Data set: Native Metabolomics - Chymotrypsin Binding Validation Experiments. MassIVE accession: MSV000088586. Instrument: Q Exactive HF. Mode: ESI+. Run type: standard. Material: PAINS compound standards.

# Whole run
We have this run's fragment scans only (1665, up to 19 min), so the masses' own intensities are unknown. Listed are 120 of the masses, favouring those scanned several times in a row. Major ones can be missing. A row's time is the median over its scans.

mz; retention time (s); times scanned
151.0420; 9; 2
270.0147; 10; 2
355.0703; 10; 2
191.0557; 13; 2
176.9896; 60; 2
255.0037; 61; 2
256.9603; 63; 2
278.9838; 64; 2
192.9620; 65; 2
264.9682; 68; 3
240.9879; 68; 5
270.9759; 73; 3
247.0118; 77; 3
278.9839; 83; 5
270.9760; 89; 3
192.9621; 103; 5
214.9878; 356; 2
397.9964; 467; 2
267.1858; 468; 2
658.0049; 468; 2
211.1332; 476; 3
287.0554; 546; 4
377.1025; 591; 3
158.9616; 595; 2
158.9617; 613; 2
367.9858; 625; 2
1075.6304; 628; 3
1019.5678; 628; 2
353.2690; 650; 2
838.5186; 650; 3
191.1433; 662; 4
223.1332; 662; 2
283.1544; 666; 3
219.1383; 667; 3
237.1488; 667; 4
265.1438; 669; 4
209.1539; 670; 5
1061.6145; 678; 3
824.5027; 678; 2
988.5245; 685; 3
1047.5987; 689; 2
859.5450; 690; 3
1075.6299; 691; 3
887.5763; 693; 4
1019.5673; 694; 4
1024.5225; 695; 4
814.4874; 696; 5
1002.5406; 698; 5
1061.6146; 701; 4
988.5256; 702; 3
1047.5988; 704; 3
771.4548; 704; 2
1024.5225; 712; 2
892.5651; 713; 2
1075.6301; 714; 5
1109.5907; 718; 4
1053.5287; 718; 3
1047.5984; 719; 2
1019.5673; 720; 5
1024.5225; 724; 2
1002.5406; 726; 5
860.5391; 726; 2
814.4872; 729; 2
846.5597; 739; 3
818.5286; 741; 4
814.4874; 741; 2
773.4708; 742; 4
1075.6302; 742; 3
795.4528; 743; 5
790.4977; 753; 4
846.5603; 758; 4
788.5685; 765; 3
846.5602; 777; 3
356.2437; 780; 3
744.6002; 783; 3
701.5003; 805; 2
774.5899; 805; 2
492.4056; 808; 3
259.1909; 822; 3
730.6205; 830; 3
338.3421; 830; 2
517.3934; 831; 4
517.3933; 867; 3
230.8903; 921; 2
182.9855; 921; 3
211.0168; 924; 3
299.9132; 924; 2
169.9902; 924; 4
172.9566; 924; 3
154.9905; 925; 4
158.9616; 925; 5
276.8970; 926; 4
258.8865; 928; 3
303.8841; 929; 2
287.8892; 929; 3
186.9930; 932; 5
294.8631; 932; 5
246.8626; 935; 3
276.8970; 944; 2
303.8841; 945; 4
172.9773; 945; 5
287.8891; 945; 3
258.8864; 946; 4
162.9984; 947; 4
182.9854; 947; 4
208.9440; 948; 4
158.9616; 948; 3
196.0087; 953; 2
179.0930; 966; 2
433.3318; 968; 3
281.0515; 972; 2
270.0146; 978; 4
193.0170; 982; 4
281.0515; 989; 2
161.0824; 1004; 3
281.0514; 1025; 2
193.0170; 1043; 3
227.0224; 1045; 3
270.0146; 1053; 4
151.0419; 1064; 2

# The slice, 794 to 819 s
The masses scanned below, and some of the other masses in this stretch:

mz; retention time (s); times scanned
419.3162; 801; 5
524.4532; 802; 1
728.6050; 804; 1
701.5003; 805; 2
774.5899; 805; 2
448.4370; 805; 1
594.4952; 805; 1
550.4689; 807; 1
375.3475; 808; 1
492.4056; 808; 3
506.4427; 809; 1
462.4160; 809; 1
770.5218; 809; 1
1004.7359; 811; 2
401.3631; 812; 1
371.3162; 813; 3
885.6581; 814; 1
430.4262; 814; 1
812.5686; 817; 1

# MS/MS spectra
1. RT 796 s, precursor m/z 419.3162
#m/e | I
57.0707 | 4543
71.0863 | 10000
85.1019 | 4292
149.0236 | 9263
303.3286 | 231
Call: Small ions: 149.0236 C8H5O3+, 85.1019 C6H13+, 71.0863 C5H11+. No formula scored well. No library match.

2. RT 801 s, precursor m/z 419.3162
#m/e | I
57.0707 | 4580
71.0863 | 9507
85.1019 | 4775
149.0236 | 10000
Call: Formula candidates: C26H43O4+, score 0.90. Top candidate: [M+H]+ of C26H42O4. Under C26H43O4+: assigned ions: 149.0236 C8H5O3+, 71.0863 C5H11+. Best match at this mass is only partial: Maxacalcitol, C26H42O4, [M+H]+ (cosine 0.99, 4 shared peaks).

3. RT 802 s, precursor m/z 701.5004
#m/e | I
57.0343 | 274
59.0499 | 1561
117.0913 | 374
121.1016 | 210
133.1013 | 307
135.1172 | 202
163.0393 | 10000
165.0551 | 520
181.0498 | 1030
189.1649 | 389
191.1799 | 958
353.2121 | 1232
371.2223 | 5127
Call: Formula candidates: C42H69O8+, score 0.69. Top candidate: [M+H]+ of C42H68O8. Under C42H69O8+: fragment formulas: 371.2223 C23H31O4+, 353.2121 C23H29O3+, 191.1799 C14H23+, 181.0498 C9H9O4+, 163.0393 C9H7O3+, 59.0499 C3H7O+. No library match.

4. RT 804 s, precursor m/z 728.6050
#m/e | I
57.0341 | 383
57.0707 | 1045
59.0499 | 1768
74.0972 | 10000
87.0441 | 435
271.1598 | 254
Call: Small ions: 74.0972 C4H12N+. Formula candidates: C42H82NO8+, score 0.62. Top candidate: [M+H]+ of C42H81NO8. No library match.

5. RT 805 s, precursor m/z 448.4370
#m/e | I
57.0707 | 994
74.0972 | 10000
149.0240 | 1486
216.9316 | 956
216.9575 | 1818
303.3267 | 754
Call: Tentative composition C26H58NO4+. This ion alone may not settle the call. Confidence 0.52.

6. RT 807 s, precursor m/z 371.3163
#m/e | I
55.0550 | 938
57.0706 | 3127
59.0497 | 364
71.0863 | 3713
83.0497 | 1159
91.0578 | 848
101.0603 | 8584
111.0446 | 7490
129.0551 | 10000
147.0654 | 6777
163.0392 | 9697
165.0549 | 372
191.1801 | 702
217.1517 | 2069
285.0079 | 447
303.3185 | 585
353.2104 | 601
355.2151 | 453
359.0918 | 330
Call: Fragments: 129.0551 C6H9O3+, 111.0446 C6H7O2+, 101.0603 C5H9O2+. Likely Di(2-ethylhexyl) adipate, CCCCC(CC)COC(=O)CCCCC(=O)OCC(CC)CCCC (C22H42O4, [M+H]+). Confidence 0.86. Class: Fatty Acyls.
Structure candidates for C22H42O4 [M+H]+, most likely first:
  Di(2-ethylhexyl) adipate, CCCCC(CC)COC(=O)CCCCC(=O)OCC(CC)CCCC 0.86
  none of these 0.14

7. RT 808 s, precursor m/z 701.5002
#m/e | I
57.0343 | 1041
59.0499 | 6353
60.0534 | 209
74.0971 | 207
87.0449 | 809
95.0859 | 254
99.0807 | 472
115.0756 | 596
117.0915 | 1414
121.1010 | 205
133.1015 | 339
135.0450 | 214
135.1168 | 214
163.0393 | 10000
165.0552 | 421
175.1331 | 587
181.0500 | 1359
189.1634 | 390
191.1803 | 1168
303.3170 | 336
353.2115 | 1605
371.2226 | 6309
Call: Small ions: 117.0915 C6H13O2+, 115.0756 C6H11O2+, 87.0449 C4H7O2+. No formula scored well. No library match.

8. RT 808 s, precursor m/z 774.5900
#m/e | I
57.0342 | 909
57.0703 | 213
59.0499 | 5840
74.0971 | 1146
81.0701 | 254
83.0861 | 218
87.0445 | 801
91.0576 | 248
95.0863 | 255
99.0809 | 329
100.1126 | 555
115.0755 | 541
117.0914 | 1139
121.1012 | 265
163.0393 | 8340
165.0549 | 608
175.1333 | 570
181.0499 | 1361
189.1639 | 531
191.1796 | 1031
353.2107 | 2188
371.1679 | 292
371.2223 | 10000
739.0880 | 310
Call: Small ions: 117.0914 C6H13O2+, 115.0755 C6H11O2+, 100.1126 C6H14N+, 87.0445 C4H7O2+, 74.0971 C4H12N+. No formula scored well. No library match.

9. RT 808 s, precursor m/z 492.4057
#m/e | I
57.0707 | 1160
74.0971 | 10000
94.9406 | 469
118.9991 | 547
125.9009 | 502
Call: Tentative composition C30H54NO4+. This scan alone may not settle the call. Confidence 0.69.

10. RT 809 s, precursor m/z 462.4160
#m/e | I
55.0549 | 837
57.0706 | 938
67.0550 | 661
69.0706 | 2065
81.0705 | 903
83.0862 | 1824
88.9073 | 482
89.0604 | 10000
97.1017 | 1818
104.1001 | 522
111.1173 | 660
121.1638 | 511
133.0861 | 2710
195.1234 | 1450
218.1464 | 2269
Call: Fragment formulas: 195.1234 C8H19O5+, 97.1017 C7H13+, 83.0862 C6H11+, 69.0706 C5H9+. Tentatively 2-[2-[2-(2-octadec-9-enoxyethoxy)ethoxy]ethoxy]ethanol, CCCCCCCCC=CCCCCCCCCOCCOCCOCCOCCO or a related isomer (C26H52O5, [M+NH4]+). Confidence 0.61. Class: Organooxygen compounds.

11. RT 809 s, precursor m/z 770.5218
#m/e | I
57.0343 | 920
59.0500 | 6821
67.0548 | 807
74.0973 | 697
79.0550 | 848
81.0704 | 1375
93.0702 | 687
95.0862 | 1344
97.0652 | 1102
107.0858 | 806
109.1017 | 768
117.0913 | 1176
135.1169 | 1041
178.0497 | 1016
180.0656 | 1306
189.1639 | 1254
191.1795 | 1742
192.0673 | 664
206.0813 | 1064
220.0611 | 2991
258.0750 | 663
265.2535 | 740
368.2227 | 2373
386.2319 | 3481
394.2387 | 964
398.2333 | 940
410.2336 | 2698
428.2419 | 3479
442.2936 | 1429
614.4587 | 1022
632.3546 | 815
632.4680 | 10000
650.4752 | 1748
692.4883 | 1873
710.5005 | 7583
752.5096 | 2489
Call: Small ions: 135.1169 C10H15+, 117.0913 C6H13O2+, 97.0652 C6H9O+, 95.0862 C7H11+, 81.0704 C6H9+. No formula scored well. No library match.

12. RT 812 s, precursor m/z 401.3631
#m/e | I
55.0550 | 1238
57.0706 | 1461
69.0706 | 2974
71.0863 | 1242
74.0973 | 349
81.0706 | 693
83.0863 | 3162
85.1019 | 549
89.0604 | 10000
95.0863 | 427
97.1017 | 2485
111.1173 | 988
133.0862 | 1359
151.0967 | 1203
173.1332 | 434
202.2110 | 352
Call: Assigned product ions: 83.0863 C6H11+, 69.0706 C5H9+. C24H49O4+; most likely C24H48O4 as [M+H]+. No structure assigned. Confidence 0.98.
Structure candidates for C24H48O4 [M+H]+, most likely first:
  2-[2-[2-[(Z)-octadec-9-enoxy]ethoxy]ethoxy]ethanol, CCCCCCCCC=CCCCCCCCCOCCOCCOCCO 0.47
  none of these 0.53

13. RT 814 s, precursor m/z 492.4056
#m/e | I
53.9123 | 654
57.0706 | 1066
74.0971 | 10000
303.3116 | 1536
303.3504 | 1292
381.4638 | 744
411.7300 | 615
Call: Tentative composition C30H54NO4+. This scan alone may not settle the call. Confidence 0.70.

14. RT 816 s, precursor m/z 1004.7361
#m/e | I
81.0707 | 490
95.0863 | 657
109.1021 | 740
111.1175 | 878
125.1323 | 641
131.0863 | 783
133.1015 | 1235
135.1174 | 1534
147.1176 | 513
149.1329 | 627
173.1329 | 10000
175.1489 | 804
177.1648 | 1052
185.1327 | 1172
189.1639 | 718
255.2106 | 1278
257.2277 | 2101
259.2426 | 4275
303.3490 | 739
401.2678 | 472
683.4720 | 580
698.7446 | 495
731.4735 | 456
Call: Fragments: 259.2426 C19H31+, 173.1329 C13H17+. Tentative composition C65H98NO7+. Confidence 0.54.

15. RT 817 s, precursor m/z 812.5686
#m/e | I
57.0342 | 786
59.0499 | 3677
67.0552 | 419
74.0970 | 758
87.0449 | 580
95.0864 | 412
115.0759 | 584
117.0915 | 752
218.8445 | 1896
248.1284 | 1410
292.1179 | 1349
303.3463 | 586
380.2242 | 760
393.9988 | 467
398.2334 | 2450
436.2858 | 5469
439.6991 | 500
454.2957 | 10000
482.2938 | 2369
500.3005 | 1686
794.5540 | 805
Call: Small ions: 117.0915 C6H13O2+, 115.0759 C6H11O2+, 87.0449 C4H7O2+, 74.0970 C4H12N+, 57.0342 C3H5O+. No formula scored well. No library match.

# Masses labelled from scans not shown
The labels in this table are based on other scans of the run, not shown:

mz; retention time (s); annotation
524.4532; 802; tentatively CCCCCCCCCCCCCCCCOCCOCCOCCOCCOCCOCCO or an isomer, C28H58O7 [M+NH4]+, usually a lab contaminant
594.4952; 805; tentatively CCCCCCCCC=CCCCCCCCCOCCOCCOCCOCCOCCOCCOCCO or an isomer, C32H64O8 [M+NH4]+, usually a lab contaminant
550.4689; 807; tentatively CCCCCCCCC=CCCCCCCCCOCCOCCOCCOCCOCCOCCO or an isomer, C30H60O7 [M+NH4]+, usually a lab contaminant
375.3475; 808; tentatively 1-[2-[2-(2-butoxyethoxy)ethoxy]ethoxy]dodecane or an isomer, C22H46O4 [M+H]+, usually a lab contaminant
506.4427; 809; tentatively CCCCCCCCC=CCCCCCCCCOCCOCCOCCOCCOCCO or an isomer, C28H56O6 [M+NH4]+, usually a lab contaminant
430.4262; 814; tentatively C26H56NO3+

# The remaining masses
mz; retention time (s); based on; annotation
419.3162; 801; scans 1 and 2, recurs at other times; unknown (perhaps background, or a peak's tail)
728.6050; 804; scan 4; unknown
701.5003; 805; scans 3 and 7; unknown
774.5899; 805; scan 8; unknown
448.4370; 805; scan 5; tentatively C26H58NO4+
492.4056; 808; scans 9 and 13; tentatively C30H54NO4+
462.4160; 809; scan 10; tentatively 2-[2-[2-(2-octadec-9-enoxyethoxy)ethoxy]ethoxy]ethanol or an isomer, C26H52O5 [M+NH4]+, usually a lab contaminant
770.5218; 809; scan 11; unknown
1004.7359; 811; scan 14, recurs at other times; tentatively C65H98NO7+ (perhaps background, or a peak's tail)
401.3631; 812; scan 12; probably C24H48O4 [M+H]+
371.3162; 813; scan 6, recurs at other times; likely Di(2-ethylhexyl) adipate, C22H42O4 [M+H]+, usually a lab contaminant (perhaps background, or a peak's tail)
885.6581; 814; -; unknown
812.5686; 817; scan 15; unknown